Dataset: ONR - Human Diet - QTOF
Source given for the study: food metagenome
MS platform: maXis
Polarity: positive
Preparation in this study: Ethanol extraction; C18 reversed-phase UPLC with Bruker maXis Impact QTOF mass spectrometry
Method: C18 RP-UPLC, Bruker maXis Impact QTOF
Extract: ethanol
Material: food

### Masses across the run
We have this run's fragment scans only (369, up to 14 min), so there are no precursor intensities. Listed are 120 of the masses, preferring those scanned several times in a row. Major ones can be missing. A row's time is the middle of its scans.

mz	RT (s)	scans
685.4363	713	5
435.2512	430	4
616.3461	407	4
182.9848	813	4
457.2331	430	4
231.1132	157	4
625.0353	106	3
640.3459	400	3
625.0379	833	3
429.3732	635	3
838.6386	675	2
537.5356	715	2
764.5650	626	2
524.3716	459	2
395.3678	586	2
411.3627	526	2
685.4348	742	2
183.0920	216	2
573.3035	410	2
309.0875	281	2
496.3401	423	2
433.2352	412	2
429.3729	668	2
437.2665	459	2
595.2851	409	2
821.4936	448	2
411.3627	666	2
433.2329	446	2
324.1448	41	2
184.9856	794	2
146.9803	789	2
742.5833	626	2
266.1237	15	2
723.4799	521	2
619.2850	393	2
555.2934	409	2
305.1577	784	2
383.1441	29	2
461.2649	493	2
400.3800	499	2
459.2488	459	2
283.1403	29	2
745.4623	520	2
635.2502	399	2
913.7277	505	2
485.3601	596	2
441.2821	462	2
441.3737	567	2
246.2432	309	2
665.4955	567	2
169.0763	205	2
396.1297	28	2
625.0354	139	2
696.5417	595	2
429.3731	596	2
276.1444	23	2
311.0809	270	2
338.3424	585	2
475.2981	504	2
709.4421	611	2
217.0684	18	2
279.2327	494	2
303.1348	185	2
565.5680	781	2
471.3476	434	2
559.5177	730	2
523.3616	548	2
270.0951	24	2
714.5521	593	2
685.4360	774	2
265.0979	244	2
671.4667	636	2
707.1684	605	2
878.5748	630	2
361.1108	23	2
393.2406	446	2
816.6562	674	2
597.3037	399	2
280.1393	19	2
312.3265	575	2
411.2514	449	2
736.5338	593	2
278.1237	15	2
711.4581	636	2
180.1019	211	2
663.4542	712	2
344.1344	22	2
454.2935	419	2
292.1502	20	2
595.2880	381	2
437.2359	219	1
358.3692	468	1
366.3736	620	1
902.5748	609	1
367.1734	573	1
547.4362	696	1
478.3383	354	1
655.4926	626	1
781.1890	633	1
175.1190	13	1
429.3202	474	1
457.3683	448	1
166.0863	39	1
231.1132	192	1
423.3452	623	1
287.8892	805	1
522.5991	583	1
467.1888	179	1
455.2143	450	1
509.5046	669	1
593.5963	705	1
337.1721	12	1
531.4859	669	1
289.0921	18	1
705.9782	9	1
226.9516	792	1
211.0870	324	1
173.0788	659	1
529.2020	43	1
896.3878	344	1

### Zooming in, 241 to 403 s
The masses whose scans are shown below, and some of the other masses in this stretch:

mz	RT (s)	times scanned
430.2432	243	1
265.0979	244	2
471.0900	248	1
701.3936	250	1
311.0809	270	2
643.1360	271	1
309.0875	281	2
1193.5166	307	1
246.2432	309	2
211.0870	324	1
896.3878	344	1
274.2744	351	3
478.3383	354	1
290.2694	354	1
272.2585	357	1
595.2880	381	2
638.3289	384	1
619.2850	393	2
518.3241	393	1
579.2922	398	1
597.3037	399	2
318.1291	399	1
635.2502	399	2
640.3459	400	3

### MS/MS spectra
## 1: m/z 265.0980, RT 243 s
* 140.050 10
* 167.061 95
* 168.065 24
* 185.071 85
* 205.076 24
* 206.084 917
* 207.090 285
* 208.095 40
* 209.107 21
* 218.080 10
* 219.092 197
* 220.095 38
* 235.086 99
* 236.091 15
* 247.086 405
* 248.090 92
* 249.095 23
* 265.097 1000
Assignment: Likely Perlolyrine, OCc1ccc(-c2nccc3c2[nH]c2ccccc23)o1 (C16H12N2O2, [M+H]+).
Fragment ions: 265.097 C16H13N2O2+ (precursor); 247.086 C16H11N2O+ (H2O lost); 235.086 C15H11N2O+ (CH2O lost); 219.092 C15H11N2+ (CH2O2 lost); 206.084 C14H10N2+•; 185.071 C11H9N2O+ (C5H4O lost); 167.061 C11H7N2+ (piece *c1nccc2c1[nH]c1ccccc12)
Structure candidates for C16H12N2O2 [M+H]+, most likely first: Perlolyrine, OCc1ccc(-c2nccc3c2[nH]c2ccccc23)o1, p=0.74; none of these, p=0.26

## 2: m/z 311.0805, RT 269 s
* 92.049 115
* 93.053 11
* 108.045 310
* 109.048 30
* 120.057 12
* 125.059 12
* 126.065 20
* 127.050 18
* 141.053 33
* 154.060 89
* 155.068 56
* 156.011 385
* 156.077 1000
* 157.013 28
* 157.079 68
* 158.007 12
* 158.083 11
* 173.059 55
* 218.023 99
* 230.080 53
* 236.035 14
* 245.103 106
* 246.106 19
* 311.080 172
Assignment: Likely Sulfadimethoxine, COc1cc(NS(=O)(=O)c2ccc(N)cc2)nc(OC)n1 (C12H14N4O4S, [M+H]+).
Fragment ions: 311.080 C12H15N4O4S+ (precursor); 245.103 C12H13N4O2+ (H2O2S lost); 218.023 C6H8N3O4S+ (piece *S(=O)(=O)Nc1cc(OC)nc(OC)n1); 156.077 C6H10N3O2+ (piece *Nc1cc(OC)nc(OC)n1); 156.011 C6H6NO2S+ (piece *S(=O)(=O)c1ccc(N)cc1); 154.060 C6H8N3O2+ (piece *Nc1cc(OC)nc(OC)n1); 108.045 C6H6NO+; 92.049 C6H6N+ (piece *c1ccc(N)cc1)
Structure candidates for C12H14N4O4S [M+H]+, most likely first: Sulfadimethoxine, COc1cc(NS(=O)(=O)c2ccc(N)cc2)nc(OC)n1, p=0.79; sulphamoprine, COc1cc(OC)nc(NS(=O)(=O)c2ccc(N)cc2)n1, p=0.09; Sulfadoxine, COc1ncnc(NS(=O)(=O)c2ccc(N)cc2)c1OC, p=0.05; none of these, p=0.07

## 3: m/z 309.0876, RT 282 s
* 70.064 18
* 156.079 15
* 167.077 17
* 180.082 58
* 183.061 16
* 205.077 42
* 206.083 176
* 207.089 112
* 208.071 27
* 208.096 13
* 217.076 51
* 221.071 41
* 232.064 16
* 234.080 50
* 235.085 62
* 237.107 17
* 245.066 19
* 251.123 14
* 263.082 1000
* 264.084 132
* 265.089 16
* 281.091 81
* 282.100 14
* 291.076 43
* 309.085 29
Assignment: Likely Flazin, O=C(O)c1cc2c([nH]c3ccccc32)c(-c2ccc(CO)o2)n1 (C17H12N2O4, [M+H]+). Class: Harmala alkaloids.
Fragment ions: 309.085 C17H13N2O4+ (precursor); 291.076 C17H11N2O3+ (H2O lost); 281.091 C16H13N2O3+ (CO lost); 263.082 C16H11N2O2+ (CH2O2 lost); 221.071 C14H9N2O+ (C3H4O3 lost); 217.076 C15H9N2+ (C2H4O4 lost); 206.083 C14H10N2+•; 180.082 C13H10N+
Structure candidates for C17H12N2O4 [M+H]+, most likely first: Flazin, O=C(O)c1cc2c([nH]c3ccccc32)c(-c2ccc(CO)o2)n1, p=0.81; none of these, p=0.19

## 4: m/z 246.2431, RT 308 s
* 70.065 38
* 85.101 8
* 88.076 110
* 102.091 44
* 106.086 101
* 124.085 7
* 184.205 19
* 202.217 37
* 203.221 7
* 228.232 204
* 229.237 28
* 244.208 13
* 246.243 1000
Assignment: Composition C14H32NO2+; not identified further.
Fragment ions: 246.243 C14H32NO2+ (precursor); 228.232 C14H30NO+ (H2O lost); 202.217 C12H28NO+ (C2H4O lost)

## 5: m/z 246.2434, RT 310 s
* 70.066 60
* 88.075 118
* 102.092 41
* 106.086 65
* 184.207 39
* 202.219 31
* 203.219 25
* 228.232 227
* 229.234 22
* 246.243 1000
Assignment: Likely formula C14H31NO2 ([M+H]+, ion C14H32NO2+). A better scan would help confirm this.
Fragment ions: 246.243 C14H32NO2+ (precursor); 228.232 C14H30NO+ (H2O lost); 184.207 C12H26N+ (C2H6O2 lost); 106.086 C4H12NO2+; 102.092 C5H12NO+; 88.075 C4H10NO+
Structure candidates, most likely first: 2-[decyl(2-hydroxyethyl)amino]ethanol, CCCCCCCCCCN(CCO)CCO as [M+H]+, p=0.30; Myristic acid, CCCCCCCCCCCCCC(=O)O as [M+NH4]+, p=0.08; none of these, p=0.62

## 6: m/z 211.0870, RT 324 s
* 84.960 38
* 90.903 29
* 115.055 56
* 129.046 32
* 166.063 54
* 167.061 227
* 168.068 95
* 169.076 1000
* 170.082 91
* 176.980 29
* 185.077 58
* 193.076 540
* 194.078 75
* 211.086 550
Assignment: Best structure, with high confidence: 1-acetyl beta carboline, CC(=O)c1nccc2c1[nH]c1ccccc12 (C13H10N2O, [M+H]+).
Fragment ions: 211.086 C13H11N2O+ (precursor); 193.076 C13H9N2+ (H2O lost); 169.076 C11H9N2+ (C2H2O lost); 167.061 C11H7N2+ (C2H4O lost); 115.055 C9H7+ (C4H4N2O lost)
Structure candidates for C13H10N2O [M+H]+, most likely first: 1-acetyl beta carboline, CC(=O)c1nccc2c1[nH]c1ccccc12, p=0.93; none of these, p=0.07

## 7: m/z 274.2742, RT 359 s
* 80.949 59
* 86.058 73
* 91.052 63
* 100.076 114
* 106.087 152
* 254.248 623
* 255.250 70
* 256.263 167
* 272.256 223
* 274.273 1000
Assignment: Composition C16H36NO2+; not identified further.

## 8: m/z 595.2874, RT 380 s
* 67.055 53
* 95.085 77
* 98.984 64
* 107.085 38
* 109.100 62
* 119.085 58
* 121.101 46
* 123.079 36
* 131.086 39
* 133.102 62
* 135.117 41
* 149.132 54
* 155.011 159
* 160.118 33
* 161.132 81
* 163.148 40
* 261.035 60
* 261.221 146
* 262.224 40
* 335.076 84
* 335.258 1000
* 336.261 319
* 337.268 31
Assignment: Probably LPI 18:3, C27H47O12P, as [M+H]+.
Fragment ions: 335.258 C21H35O3+; 261.221 C18H29O+; 163.148 C12H19+; 161.132 C12H17+; 155.011 C3H8O5P+; 149.132 C11H17+; 135.117 C10H15+; 121.101 C9H13+; 119.085 C9H11+; 98.984 H4O4P+; 95.085 C7H11+; 67.055 C5H7+

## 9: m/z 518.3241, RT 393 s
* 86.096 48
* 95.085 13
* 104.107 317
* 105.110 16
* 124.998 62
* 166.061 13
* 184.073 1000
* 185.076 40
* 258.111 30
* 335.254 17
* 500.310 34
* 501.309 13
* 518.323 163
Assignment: [M+H]+ of LPC 18:3, C26H48NO7P (rule-based lipid annotation).
Fragment ions: 518.323 C26H49NO7P+ (precursor); 184.073 C5H15NO4P+; 104.107 C5H14NO+; 86.096 C5H12N+

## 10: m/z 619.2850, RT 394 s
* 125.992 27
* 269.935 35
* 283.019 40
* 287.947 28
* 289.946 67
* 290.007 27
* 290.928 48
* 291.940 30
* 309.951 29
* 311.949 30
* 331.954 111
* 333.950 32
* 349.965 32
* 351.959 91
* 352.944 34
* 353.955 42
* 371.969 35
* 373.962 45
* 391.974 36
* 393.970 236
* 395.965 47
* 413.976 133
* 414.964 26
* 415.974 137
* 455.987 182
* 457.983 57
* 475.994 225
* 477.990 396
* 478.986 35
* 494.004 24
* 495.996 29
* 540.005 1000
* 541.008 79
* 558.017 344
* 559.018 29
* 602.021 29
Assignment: Composition C27H49NaO12P+; not identified further. A better scan would help confirm this. Some main peaks are unassigned, so the spectrum may be mixed.

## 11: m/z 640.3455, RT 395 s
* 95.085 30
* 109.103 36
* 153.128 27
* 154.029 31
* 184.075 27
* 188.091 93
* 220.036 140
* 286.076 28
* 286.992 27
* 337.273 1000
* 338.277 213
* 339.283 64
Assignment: Composition C29H55NO12P+; not identified further. Class: Glycerophospholipids.
Fragment ions: 337.273 C21H37O3+; 220.036 C7H11NO5P+; 188.091 C8H14NO4+

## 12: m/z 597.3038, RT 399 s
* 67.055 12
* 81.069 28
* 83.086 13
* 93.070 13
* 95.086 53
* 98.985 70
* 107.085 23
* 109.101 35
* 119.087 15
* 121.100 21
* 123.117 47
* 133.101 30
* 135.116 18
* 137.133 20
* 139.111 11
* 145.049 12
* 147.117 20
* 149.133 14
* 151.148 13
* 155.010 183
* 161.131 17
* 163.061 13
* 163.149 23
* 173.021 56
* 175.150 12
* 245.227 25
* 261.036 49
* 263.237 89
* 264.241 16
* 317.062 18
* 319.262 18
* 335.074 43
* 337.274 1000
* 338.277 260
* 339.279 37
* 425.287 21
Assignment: A weak lead: LPI 18:2, C27H49O12P, [M+H]+.
Fragment ions: 337.274 C21H37O3+; 335.074 C9H20O11P+; 263.237 C18H31O+; 261.036 C6H14O9P+; 173.021 C3H10O6P+; 155.010 C3H8O5P+; 123.117 C9H15+; 98.985 H4O4P+; 95.086 C7H11+

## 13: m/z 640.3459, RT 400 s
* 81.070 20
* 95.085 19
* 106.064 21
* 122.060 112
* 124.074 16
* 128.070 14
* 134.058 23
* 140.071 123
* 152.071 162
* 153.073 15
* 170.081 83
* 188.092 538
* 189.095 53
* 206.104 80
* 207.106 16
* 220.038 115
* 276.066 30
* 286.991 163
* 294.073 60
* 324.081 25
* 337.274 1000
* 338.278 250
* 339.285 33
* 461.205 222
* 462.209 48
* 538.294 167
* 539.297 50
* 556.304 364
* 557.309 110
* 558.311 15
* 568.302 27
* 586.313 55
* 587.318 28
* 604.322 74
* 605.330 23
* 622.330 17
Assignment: Likely formula C29H54NO12P ([M+H]+, ion C29H55NO12P+).
Fragment ions: 604.322 C29H51NO10P+ (2 H2O lost); 586.313 C29H49NO9P+ (3 H2O lost); 556.304 C28H47NO8P+; 538.294 C28H45NO7P+; 337.274 C21H37O3+; 294.073 C10H17NO7P+; 220.038 C7H11NO5P+; 188.092 C8H14NO4+; 170.081 C8H12NO3+; 152.071 C8H10NO2+; 140.071 C7H10NO2+; 122.060 C7H8NO+
Structure candidates for C29H54NO12P [M+H]+, most likely first: CCCCCC=CCC=CCCCCCCCC(=O)OCC(O)COP(=O)(O)OCCNCC1(O)OCC(O)C(O)C1O, p=0.44; CCCCCC=CCC=CCCCCCCCC(=O)OC(CO)COP(=O)(O)OCCNCC1(O)OCC(O)C(O)C1O, p=0.27; Hexosyl LPE 18:2, CCCCCC=CCC=CCCCCCCCC(=O)OC(CO)COP(=O)(O)OCCNC1OC(CO)C(O)C(O)C1O, p=0.06; none of these, p=0.23

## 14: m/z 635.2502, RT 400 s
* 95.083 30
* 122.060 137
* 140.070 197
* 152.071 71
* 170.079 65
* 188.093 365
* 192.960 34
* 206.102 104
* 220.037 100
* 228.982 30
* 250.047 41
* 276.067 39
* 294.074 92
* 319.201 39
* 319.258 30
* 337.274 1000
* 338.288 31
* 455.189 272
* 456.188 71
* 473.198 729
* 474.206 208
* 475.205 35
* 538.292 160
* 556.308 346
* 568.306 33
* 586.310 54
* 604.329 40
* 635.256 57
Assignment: Neutral losses: C6H10O5 to 473.198. Small ions: 152.071 C8H10NO2+, 122.060 C7H8NO+.

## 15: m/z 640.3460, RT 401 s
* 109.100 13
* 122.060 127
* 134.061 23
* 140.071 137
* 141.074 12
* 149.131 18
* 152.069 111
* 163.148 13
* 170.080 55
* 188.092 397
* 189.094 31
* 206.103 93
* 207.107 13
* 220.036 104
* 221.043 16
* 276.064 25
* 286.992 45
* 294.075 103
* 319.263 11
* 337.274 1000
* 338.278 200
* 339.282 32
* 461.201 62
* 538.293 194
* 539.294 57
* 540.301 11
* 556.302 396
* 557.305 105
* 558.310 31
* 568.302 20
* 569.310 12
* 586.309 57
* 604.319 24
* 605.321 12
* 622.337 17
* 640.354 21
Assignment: Likely formula C29H54NO12P ([M+H]+, ion C29H55NO12P+).
Fragment ions: 556.302 C28H47NO8P+; 538.293 C28H45NO7P+; 337.274 C21H37O3+; 220.036 C7H11NO5P+; 206.103 C8H16NO5+; 188.092 C8H14NO4+; 140.071 C7H10NO2+; 122.060 C7H8NO+
Structure candidates for C29H54NO12P [M+H]+, most likely first: CCCCCC=CCC=CCCCCCCCC(=O)OCC(O)COP(=O)(O)OCCNCC1(O)OCC(O)C(O)C1O, p=0.44; CCCCCC=CCC=CCCCCCCCC(=O)OC(CO)COP(=O)(O)OCCNCC1(O)OCC(O)C(O)C1O, p=0.27; Hexosyl LPE 18:2, CCCCCC=CCC=CCCCCCCCC(=O)OC(CO)COP(=O)(O)OCCNC1OC(CO)C(O)C(O)C1O, p=0.06; none of these, p=0.23

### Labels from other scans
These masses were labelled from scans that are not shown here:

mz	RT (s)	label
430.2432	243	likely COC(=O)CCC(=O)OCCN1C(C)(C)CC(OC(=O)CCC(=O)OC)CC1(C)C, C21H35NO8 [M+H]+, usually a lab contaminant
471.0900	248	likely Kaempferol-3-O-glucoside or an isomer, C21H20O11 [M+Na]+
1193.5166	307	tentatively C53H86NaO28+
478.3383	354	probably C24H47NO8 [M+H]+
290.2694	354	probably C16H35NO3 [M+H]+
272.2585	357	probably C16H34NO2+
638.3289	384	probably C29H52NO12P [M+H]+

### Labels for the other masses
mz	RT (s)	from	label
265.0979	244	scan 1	likely Perlolyrine, C16H12N2O2 [M+H]+
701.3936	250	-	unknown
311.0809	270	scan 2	likely Sulfadimethoxine, C12H14N4O4S [M+H]+, often an added standard
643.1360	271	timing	probably [2M+Na]+ of the molecule that gives 311.0809 (likely Sulfadimethoxine), often an added standard
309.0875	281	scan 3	likely Flazin, C17H12N2O4 [M+H]+
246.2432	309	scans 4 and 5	probably C14H31NO2 [M+H]+
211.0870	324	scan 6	1-acetyl beta carboline, C13H10N2O [M+H]+
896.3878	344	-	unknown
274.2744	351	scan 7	probably C16H36NO2+
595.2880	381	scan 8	likely LPI 18:3, C27H47O12P [M+H]+
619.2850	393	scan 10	probably C27H49NaO12P+ (the spectrum may be mixed)
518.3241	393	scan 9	LPC 18:3, C26H48NO7P [M+H]+
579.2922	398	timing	probably [M+H-H2O]+ of the molecule that gives 597.3037 (tentatively LPI 18:2)
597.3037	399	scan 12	tentatively LPI 18:2, C27H49O12P [M+H]+
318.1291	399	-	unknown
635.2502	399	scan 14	unknown
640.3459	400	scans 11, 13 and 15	probably C29H54NO12P [M+H]+

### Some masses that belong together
- At 270 s, 2 masses probably come from one molecule, likely Sulfadimethoxine (C12H14N4O4S), often an added standard: 311.0809 [M+H]+ and 643.1360 [2M+Na]+.
- At 399 s, 2 masses probably come from one molecule, tentatively LPI 18:2 (C27H49O12P): 597.3037 [M+H]+ and 579.2922 [M+H-H2O]+.